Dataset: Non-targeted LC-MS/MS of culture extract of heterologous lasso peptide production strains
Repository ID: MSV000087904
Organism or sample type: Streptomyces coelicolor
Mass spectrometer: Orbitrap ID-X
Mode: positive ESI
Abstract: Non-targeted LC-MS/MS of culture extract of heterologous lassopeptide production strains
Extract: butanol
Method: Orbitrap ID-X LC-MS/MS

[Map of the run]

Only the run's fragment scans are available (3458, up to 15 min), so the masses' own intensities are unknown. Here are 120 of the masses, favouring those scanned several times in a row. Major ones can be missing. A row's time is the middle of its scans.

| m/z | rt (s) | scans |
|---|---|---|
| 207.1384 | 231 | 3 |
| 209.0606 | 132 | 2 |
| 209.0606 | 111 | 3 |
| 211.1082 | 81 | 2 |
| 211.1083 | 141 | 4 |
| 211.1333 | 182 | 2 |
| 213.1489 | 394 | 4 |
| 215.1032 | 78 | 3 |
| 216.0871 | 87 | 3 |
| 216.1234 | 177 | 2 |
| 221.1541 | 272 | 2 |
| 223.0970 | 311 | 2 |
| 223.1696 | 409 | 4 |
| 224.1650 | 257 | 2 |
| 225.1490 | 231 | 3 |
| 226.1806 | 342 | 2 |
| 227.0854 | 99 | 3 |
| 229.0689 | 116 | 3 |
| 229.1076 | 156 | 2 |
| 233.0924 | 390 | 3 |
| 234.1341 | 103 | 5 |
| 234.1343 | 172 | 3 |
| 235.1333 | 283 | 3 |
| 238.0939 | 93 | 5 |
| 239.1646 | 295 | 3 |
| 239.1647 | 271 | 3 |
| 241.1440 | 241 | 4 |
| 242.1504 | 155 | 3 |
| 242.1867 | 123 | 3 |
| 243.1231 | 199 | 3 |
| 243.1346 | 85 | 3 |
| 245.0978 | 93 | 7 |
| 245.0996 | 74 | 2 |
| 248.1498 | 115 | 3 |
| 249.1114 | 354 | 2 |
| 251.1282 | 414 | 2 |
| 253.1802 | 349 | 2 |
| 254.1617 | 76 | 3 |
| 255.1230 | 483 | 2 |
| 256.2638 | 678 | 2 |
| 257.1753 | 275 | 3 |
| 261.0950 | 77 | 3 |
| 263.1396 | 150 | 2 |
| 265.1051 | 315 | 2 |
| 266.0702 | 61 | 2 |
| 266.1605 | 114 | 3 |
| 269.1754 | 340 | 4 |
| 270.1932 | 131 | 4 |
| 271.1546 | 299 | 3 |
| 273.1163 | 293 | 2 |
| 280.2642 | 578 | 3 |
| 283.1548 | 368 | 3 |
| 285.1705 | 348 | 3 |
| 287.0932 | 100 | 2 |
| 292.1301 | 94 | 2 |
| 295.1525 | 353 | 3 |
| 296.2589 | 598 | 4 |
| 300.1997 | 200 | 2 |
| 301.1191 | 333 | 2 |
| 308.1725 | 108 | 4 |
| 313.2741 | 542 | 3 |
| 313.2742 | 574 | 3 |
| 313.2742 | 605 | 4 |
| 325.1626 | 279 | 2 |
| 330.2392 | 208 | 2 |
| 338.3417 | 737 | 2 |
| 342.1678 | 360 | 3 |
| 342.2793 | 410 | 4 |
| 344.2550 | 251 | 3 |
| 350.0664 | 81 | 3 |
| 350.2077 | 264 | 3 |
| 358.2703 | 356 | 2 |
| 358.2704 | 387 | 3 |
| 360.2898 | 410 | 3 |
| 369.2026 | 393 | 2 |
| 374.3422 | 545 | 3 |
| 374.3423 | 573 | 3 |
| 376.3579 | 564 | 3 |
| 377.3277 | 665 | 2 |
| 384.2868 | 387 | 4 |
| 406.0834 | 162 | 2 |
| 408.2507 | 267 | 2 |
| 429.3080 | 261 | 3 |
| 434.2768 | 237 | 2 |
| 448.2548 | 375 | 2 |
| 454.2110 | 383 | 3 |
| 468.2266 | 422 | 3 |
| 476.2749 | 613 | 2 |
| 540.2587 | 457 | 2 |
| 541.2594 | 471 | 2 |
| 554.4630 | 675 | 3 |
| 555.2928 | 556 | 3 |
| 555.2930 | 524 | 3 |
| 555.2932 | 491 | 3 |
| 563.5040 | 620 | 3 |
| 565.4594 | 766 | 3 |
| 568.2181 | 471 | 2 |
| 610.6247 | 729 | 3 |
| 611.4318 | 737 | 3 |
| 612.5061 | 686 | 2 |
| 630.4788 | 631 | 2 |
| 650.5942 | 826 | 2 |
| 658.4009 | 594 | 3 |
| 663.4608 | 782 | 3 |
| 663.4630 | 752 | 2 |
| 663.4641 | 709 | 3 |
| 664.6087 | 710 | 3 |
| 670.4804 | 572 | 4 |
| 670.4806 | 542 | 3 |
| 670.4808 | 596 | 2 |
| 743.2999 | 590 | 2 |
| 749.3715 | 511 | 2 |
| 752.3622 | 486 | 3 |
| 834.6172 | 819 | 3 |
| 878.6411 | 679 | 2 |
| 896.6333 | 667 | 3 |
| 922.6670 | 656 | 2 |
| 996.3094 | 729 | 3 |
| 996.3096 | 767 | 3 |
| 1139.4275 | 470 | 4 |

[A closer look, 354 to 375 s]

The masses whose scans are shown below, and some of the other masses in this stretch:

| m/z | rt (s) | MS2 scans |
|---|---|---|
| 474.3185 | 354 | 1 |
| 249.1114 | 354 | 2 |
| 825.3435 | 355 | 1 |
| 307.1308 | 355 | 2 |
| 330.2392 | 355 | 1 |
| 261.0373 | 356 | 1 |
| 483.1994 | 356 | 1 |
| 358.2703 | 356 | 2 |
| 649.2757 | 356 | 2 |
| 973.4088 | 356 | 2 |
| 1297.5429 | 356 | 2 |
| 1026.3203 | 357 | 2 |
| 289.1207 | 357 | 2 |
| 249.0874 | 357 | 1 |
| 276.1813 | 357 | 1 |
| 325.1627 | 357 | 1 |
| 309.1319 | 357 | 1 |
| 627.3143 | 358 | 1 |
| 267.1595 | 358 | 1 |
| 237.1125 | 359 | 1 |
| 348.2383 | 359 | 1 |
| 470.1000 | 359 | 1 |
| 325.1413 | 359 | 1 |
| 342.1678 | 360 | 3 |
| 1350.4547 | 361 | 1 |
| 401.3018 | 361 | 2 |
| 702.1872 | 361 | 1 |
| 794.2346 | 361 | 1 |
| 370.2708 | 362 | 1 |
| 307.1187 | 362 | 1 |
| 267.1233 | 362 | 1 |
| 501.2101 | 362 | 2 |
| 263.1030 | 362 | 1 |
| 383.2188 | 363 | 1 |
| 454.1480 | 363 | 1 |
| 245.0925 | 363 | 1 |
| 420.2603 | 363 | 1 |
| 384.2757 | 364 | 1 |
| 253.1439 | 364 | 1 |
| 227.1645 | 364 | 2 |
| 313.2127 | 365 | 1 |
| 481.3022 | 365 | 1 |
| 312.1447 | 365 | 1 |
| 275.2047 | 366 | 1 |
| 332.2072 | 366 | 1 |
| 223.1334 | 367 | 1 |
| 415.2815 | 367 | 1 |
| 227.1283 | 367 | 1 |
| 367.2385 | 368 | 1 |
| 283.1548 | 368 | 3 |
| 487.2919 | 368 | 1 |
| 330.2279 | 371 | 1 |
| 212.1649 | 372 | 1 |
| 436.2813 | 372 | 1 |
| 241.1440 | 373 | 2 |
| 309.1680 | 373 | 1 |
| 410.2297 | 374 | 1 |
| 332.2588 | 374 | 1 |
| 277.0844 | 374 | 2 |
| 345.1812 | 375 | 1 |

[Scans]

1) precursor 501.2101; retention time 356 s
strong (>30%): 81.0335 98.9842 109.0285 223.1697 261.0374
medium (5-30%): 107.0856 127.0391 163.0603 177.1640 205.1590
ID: Ranked ion formulas (unconfirmed): C20H38O12P+ 0.80; C25H34NaO9+ 0.18. Top candidate: [M+H]+ of C20H37O12P. If C20H38O12P+: assigned ions: 261.0374 C6H14O9P+, 223.1697 C14H23O2+, 205.1590 C14H21O+, 177.1640 C13H21+, 163.0603 C6H11O5+, 127.0391 C6H7O3+, 109.0285 C6H5O2+, 107.0856 C8H11+, 98.9842 H4O4P+, 81.0335 C5H5O+.

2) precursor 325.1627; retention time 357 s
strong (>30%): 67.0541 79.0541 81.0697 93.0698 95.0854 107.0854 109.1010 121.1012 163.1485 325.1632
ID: Tentative composition C15H26NaO6+.
Peak formulas, by exact mass: 325.1632 precursor | 163.1485 C12H19+ | 121.1012 C9H13+ | 109.1010 C8H13+ | 107.0854 C8H11+ | 95.0854 C7H11+ | 93.0698 C7H9+ | 81.0697 C6H9+ | 79.0541 C6H7+ | 67.0541 C5H7+

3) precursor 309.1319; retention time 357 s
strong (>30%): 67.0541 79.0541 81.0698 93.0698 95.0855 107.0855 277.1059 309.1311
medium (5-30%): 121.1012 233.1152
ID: Tentative composition C14H22NaO6+.
Peak formulas, by exact mass: 309.1311 precursor | 233.1152 C12H18NaO3+ (loss of C2H4O3) | 121.1012 C9H13+ | 107.0855 C8H11+ | 95.0855 C7H11+ | 93.0698 C7H9+ | 81.0698 C6H9+ | 79.0541 C6H7+ | 67.0541 C5H7+

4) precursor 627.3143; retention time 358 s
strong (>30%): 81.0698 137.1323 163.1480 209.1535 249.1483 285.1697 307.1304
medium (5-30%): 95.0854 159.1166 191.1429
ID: Ranked ion formulas (unconfirmed): C33H48NaO10+ 0.26. Small ions: 163.1480 C12H19+, 159.1166 C12H15+, 137.1323 C10H17+, 95.0854 C7H11+, 81.0698 C6H9+.

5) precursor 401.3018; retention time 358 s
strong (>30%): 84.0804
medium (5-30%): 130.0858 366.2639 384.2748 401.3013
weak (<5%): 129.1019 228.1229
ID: Ion C21H41N2O5+, likely [M+H]+ of C21H40N2O5; structure open.
Peak formulas, by exact mass: 401.3013 precursor | 384.2748 C21H38NO5+ (loss of NH3) | 366.2639 C21H36NO4+ (loss of H2O + NH3) | 228.1229 C11H18NO4+ | 130.0858 C6H12NO2+ | 129.1019 C6H13N2O+ | 84.0804 C5H10N+
Possible structures for C21H40N2O5 [M+H]+ (probability): NCCCCC(NC(=O)CCCCCCCCCCCCCC(=O)O)C(=O)O (in silico) 0.13 | CCCCCCCCCCCC(=O)OCCC(=O)NC(CCCCN)C(=O)O (in silico) 0.03 | something else 0.84

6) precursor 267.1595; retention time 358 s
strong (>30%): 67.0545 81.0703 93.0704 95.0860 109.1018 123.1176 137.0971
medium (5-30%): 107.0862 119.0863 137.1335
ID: Ion C15H23O4+, likely [M+H]+ of C15H22O4; structure open.
Peak formulas, by exact mass: 123.1176 C9H15+ | 119.0863 C9H11+ | 109.1018 C8H13+ | 107.0862 C8H11+ | 95.0860 C7H11+ | 93.0704 C7H9+ | 81.0703 C6H9+ | 67.0545 C5H7+

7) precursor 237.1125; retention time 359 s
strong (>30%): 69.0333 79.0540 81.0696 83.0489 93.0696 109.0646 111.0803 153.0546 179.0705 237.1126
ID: Small ions: 153.0546 C8H9O3+, 111.0803 C7H11O+, 109.0646 C7H9O+, 93.0696 C7H9+, 83.0489 C5H7O+, 81.0696 C6H9+, 79.0540 C6H7+, 69.0333 C4H5O+.

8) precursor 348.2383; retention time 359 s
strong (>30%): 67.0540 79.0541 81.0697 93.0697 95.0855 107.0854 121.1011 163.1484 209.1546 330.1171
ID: Small ions: 121.1011 C9H13+, 107.0854 C8H11+, 95.0855 C7H11+, 93.0697 C7H9+, 81.0697 C6H9+, 79.0541 C6H7+, 67.0540 C5H7+.

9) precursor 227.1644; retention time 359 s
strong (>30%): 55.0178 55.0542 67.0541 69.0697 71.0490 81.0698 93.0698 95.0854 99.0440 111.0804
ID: Small ions: 111.0804 C7H11O+, 99.0440 C5H7O2+, 95.0854 C7H11+, 93.0698 C7H9+, 81.0698 C6H9+, 71.0490 C4H7O+, 69.0697 C5H9+, 67.0541 C5H7+, 55.0542 C4H7+, 55.0178 C3H3O+.

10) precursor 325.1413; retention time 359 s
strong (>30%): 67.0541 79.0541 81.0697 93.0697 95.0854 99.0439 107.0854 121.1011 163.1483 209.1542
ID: Ranked ion formulas (unconfirmed): C13H26O7P+ 0.60; C18H22NaO4+ 0.10. Top candidate: [M+H]+ of C13H25O7P. If C13H26O7P+: assigned product ions: 163.1483 C12H19+, 121.1011 C9H13+, 107.0854 C8H11+, 99.0439 C5H7O2+, 95.0854 C7H11+, 93.0697 C7H9+, 81.0697 C6H9+, 79.0541 C6H7+, 67.0541 C5H7+.

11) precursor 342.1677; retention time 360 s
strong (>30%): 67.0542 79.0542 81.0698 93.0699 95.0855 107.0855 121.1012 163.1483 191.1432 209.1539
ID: Tentatively the lipid LPE 8:0 (C13H28NO7P, [M+H]+). This scan alone may not settle the call.
Peak formulas, by exact mass: 163.1483 C12H19+ | 121.1012 C9H13+ | 107.0855 C8H11+ | 95.0855 C7H11+ | 93.0699 C7H9+ | 81.0698 C6H9+ | 79.0542 C6H7+ | 67.0542 C5H7+

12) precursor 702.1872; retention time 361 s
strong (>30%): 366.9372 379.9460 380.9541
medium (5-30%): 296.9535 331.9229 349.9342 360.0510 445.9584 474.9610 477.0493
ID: Precursor ion composition C30H35ClF2N3O12+; no structure assigned.
Peak formulas, by exact mass: 474.9610 C16H6ClF2N2O11+ | 445.9584 C15H5ClF2N2O10+•

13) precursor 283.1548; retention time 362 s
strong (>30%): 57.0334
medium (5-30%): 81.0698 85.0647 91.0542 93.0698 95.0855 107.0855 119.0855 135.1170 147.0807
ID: Ion C15H23O5+, likely [M+H]+ of C15H22O5; structure open.
Peak formulas, by exact mass: 147.0807 C10H11O+ | 135.1170 C10H15+ | 119.0855 C9H11+ | 107.0855 C8H11+ | 95.0855 C7H11+ | 93.0698 C7H9+ | 91.0542 C7H7+ | 85.0647 C5H9O+ | 81.0698 C6H9+ | 57.0334 C3H5O+
Possible structures for C15H22O5 [M+H]+ (probability): artemisinin, CC1CCC2C(C)C(=O)OC3OC4(C)CCC1C32OO4 0.16 | CC1CCC2C(C)C(=O)OC23C2OOC(C)(CCC13)O2 0.03 | something else 0.81

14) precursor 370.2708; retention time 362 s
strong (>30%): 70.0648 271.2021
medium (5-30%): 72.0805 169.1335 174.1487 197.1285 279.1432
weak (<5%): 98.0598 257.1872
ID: Ion C19H36N3O4+, likely [M+H]+ of C19H35N3O4; structure open.
Peak formulas, by exact mass: 271.2021 C14H27N2O3+ (loss of C5H9NO) | 197.1285 C10H17N2O2+ | 174.1487 C9H20NO2+ | 169.1335 C9H17N2O+ | 72.0805 C4H10N+ | 70.0648 C4H8N+

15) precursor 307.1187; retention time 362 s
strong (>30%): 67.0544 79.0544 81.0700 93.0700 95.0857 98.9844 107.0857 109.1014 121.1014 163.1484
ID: Tentative composition C16H19O6+.
Peak formulas, by exact mass: 121.1014 C9H13+ | 109.1014 C8H13+ | 107.0857 C8H11+ | 95.0857 C7H11+ | 93.0700 C7H9+ | 81.0700 C6H9+ | 79.0544 C6H7+ | 67.0544 C5H7+

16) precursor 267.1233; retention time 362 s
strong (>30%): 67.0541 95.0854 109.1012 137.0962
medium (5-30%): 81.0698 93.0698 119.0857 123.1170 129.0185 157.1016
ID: The ion is C14H19O5+.
Peak formulas, by exact mass: 157.1016 C12H13+ | 137.0962 C9H13O+ | 129.0185 C5H5O4+ | 123.1170 C9H15+ | 119.0857 C9H11+ | 109.1012 C8H13+ | 95.0854 C7H11+ | 93.0698 C7H9+ | 81.0698 C6H9+ | 67.0541 C5H7+

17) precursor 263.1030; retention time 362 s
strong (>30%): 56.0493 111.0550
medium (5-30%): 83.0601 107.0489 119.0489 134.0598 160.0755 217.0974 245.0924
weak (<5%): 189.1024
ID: Ion C13H15N2O4+, likely [M+H]+ of C13H14N2O4; structure open.
Peak formulas, by exact mass: 245.0924 C13H13N2O3+ (loss of H2O) | 217.0974 C12H13N2O2+ (loss of CH2O2) | 189.1024 C11H13N2O+ (loss of C2H2O3) | 160.0755 C10H10NO+ | 134.0598 C8H8NO+ | 119.0489 C8H7O+ | 111.0550 C5H7N2O+ | 107.0489 C7H7O+ | 83.0601 C4H7N2+ | 56.0493 C3H6N+

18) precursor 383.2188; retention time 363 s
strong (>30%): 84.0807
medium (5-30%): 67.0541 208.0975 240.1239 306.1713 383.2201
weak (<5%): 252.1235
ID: Ranked ion formulas (unconfirmed): C19H31N2O6+ 0.40. Small ions: 84.0807 C5H10N+, 67.0541 C5H7+.

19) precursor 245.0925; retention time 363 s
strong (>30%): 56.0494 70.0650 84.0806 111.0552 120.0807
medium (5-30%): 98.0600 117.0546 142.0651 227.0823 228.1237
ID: Elutes with scan 17, and the two masses fit one molecule, C13H14N2O4, as [M+H]+ there and [M+H-H2O]+ here. So this ion is probably C13H13N2O3+.
Peak formulas, by exact mass: 227.0823 C13H11N2O2+ (loss of H2O) | 142.0651 C10H8N+ | 120.0807 C8H10N+ | 117.0546 C5H9O3+ | 111.0552 C5H7N2O+ | 98.0600 C5H8NO+ | 70.0650 C4H8N+ | 56.0494 C3H6N+

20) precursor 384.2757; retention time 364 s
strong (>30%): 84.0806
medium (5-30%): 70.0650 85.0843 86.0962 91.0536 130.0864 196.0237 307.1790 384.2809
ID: Elutes with scan 5, and together they fit one molecule, C21H40N2O5, as [M+H]+ there and [M+H-NH3]+ here. The ion is then C21H38NO5+.
Peak formulas, by exact mass: 130.0864 C6H12NO2+ | 91.0536 C7H7+ | 86.0962 C5H12N+ | 84.0806 C5H10N+ | 70.0650 C4H8N+

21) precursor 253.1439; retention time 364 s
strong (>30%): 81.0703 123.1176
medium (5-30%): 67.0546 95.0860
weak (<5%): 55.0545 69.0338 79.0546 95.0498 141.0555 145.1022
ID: Ion C14H21O4+, likely [M+H]+ of C14H20O4; structure open.
Peak formulas, by exact mass: 123.1176 C9H15+ | 95.0860 C7H11+ | 95.0498 C6H7O+ | 81.0703 C6H9+ | 67.0546 C5H7+ | 55.0545 C4H7+

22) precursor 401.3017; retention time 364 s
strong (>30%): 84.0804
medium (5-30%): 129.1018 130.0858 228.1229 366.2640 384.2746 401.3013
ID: Ion C21H41N2O5+, likely [M+H]+ of C21H40N2O5; structure open.
Peak formulas, by exact mass: 401.3013 precursor | 384.2746 C21H38NO5+ (loss of NH3) | 366.2640 C21H36NO4+ (loss of H2O + NH3) | 228.1229 C11H18NO4+ | 130.0858 C6H12NO2+ | 129.1018 C6H13N2O+ | 84.0804 C5H10N+
Possible structures for C21H40N2O5 [M+H]+ (probability): NCCCCC(NC(=O)CCCCCCCCCCCCCC(=O)O)C(=O)O (in silico) 0.13 | CCCCCCCCCCCC(=O)OCCC(=O)NC(CCCCN)C(=O)O (in silico) 0.03 | something else 0.84

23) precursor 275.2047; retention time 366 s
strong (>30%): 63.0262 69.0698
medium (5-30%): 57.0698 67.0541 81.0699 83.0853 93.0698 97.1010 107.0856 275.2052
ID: Tentative composition C15H31O2S+.
Peak formulas, by exact mass: 275.2052 precursor | 107.0856 C8H11+ | 97.1010 C7H13+ | 93.0698 C7H9+ | 83.0853 C6H11+ | 81.0699 C6H9+ | 69.0698 C5H9+ | 67.0541 C5H7+ | 63.0262 C2H7S+ | 57.0698 C4H9+

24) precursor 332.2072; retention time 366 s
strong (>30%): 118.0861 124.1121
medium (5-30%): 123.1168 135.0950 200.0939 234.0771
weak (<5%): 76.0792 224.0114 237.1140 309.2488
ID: Ion C16H30NO6+, likely [M+H]+ of C16H29NO6; structure open.
Peak formulas, by exact mass: 124.1121 C8H14N+ | 123.1168 C9H15+ | 118.0861 C5H12NO2+

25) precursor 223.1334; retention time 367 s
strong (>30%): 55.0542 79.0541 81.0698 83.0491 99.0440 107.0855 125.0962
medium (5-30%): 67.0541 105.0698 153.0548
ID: Level 3: related to the [M+H]+ ion of 6-Pentyl-2H-pyran-2-one, CCCCCc1cccc(=O)o1, with +C3H4O (+56.0262 Da). 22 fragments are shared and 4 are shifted. That gives C13H18O3 ([M+H]+). The scaffold is a hypothesis.
Peak formulas, by exact mass: 153.0548 C8H9O3+ (loss of C5H10) | 125.0962 C8H13O+ (loss of C5H6O2) | 107.0855 C8H11+ | 105.0698 C8H9+ | 99.0440 C5H7O2+ | 83.0491 C5H7O+ | 81.0698 C6H9+ | 79.0541 C6H7+ | 67.0541 C5H7+ | 55.0542 C4H7+

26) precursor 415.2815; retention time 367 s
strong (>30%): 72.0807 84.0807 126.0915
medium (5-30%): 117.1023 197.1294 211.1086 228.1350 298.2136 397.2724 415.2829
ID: Small ions: 126.0915 C7H12NO+, 117.1023 C5H13N2O+, 84.0807 C5H10N+, 72.0807 C4H10N+.

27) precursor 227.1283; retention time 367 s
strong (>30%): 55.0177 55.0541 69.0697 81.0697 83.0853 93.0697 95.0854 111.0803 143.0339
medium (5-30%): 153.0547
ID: Precursor ion composition C12H19O4+; no structure assigned.
Peak formulas, by exact mass: 153.0547 C8H9O3+ (loss of C4H10O) | 143.0339 C6H7O4+ (loss of C6H12) | 111.0803 C7H11O+ | 95.0854 C7H11+ | 93.0697 C7H9+ | 83.0853 C6H11+ | 81.0697 C6H9+ | 69.0697 C5H9+ | 55.0541 C4H7+ | 55.0177 C3H3O+

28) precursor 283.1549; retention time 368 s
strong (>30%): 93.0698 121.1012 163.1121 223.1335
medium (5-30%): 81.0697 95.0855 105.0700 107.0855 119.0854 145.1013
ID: Ion C15H23O5+, likely [M+H]+ of C15H22O5; structure open.
Peak formulas, by exact mass: 223.1335 C13H19O3+ (loss of C2H4O2) | 163.1121 C11H15O+ | 145.1013 C11H13+ | 121.1012 C9H13+ | 119.0854 C9H11+ | 107.0855 C8H11+ | 105.0700 C8H9+ | 95.0855 C7H11+ | 93.0698 C7H9+ | 81.0697 C6H9+

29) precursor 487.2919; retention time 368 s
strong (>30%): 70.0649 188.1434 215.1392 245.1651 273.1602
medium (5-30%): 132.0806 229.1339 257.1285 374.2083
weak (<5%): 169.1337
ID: Ion C26H39N4O5+, likely [M+H]+ of C26H38N4O5; structure open.
Peak formulas, by exact mass: 374.2083 C20H28N3O4+ | 273.1602 C16H21N2O2+ | 257.1285 C15H17N2O2+ | 245.1651 C15H21N2O+ | 229.1339 C14H17N2O+ | 215.1392 C10H19N2O3+ | 188.1434 C13H18N+ | 169.1337 C9H17N2O+ | 132.0806 C9H10N+ | 70.0649 C4H8N+

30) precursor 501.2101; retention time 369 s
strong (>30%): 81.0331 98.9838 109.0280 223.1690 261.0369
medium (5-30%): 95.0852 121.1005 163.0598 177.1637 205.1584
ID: Ranked ion formulas (unconfirmed): C20H38O12P+ 0.71; C25H34NaO9+ 0.24. Top candidate: [M+H]+ of C20H37O12P. If C20H38O12P+: peaks explained: 261.0369 C6H14O9P+, 223.1690 C14H23O2+, 205.1584 C14H21O+, 177.1637 C13H21+, 163.0598 C6H11O5+, 121.1005 C9H13+, 109.0280 C6H5O2+, 98.9838 H4O4P+, 95.0852 C7H11+, 81.0331 C5H5O+.

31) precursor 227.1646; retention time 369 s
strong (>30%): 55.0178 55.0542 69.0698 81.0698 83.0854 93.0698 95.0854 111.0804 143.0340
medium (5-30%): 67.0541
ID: Formula only (level 4): ion C13H23O3+; adduct uncertain.
Peak formulas, by exact mass: 111.0804 C7H11O+ | 95.0854 C7H11+ | 93.0698 C7H9+ | 83.0854 C6H11+ | 81.0698 C6H9+ | 69.0698 C5H9+ | 67.0541 C5H7+ | 55.0542 C4H7+ | 55.0178 C3H3O+

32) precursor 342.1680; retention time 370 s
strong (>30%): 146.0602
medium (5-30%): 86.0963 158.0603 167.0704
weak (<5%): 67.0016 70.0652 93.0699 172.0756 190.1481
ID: Ranked ion formulas (unconfirmed): C13H29NO7P+ 0.77. If C13H29NO7P+: assigned ions: 167.0704 C9H11O3+, 158.0603 C10H8NO+, 146.0602 C9H8NO+, 86.0963 C5H12N+.

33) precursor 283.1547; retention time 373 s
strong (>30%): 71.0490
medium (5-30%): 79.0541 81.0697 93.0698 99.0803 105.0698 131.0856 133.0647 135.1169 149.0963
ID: The ion is C15H23O5+.
Peak formulas, by exact mass: 149.0963 C10H13O+ | 135.1169 C10H15+ | 133.0647 C9H9O+ | 131.0856 C10H11+ | 105.0698 C8H9+ | 99.0803 C6H11O+ | 93.0698 C7H9+ | 81.0697 C6H9+ | 79.0541 C6H7+ | 71.0490 C4H7O+

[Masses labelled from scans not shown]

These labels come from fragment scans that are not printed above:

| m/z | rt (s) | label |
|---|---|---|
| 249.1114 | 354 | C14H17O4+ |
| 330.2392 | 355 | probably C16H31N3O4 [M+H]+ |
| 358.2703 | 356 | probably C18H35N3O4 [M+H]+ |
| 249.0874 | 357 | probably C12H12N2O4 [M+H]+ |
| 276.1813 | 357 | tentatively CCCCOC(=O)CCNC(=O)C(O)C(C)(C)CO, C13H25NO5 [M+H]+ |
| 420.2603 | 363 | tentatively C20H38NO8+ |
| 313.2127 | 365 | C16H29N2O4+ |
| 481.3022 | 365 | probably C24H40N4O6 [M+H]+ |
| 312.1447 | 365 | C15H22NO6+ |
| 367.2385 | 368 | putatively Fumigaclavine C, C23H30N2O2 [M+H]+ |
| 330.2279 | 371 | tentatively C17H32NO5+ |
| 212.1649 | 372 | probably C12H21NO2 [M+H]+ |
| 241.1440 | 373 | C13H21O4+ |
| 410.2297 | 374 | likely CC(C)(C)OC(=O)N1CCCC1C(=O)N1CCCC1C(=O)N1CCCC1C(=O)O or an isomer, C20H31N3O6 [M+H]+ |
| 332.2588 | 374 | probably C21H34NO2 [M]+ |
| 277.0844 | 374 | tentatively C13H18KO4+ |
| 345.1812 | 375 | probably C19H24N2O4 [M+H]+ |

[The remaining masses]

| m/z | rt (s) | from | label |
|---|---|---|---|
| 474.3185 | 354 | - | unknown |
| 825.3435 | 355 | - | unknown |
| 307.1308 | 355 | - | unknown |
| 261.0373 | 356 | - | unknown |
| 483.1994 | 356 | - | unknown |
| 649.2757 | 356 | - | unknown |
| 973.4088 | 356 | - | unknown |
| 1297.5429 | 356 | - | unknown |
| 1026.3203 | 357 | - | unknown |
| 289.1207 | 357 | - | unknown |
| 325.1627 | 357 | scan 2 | tentatively C15H26NaO6+ |
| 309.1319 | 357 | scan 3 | tentatively C14H22NaO6+ |
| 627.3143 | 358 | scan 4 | unknown |
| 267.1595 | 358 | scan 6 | probably C15H22O4 [M+H]+ |
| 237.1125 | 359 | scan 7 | unknown |
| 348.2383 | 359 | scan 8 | unknown |
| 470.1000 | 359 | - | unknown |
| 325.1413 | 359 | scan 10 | unknown |
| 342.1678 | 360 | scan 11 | tentatively LPE 8:0, C13H28NO7P [M+H]+, often an added standard |
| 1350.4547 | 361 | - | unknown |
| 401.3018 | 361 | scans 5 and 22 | probably C21H40N2O5 [M+H]+ |
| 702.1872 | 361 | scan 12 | C30H35ClF2N3O12+ |
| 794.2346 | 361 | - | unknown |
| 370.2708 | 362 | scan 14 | probably C19H35N3O4 [M+H]+ |
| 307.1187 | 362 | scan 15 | tentatively C16H19O6+ |
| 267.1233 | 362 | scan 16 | C14H19O5+ |
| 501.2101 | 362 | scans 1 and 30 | unknown |
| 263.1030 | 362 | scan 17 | probably C13H14N2O4 [M+H]+ |
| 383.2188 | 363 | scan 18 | unknown |
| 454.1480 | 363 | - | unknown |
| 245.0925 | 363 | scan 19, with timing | probably [M+H-H2O]+ of the molecule that gives 263.1030 (C13H14N2O4) |
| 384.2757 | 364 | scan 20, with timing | probably [M+H-NH3]+ of the molecule that gives 401.3018 (C21H40N2O5) |
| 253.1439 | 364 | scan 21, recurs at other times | probably C14H20O4 [M+H]+ (perhaps background, or a peak's tail) |
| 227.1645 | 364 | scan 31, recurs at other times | C13H23O3+ (perhaps background, or a peak's tail) |
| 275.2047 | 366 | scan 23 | tentatively C15H31O2S+ |
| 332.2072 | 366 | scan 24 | probably C16H29NO6 [M+H]+ |
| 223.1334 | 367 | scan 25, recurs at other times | probably C13H18O3 [M+H]+ (perhaps background, or a peak's tail) |
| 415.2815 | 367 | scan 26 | unknown |
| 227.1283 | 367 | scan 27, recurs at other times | C12H19O4+ (perhaps background, or a peak's tail) |
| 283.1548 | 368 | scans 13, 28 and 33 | probably C15H22O5 [M+H]+ |
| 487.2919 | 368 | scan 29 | probably C26H38N4O5 [M+H]+ |
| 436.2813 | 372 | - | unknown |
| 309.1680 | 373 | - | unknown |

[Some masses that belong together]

- At 361 s, 2 masses probably come from one molecule, C21H40N2O5: 401.3018 [M+H]+ and 384.2757 [M+H-NH3]+.
- At 362 s, 2 masses probably come from one molecule, C13H14N2O4: 263.1030 [M+H]+ and 245.0925 [M+H-H2O]+.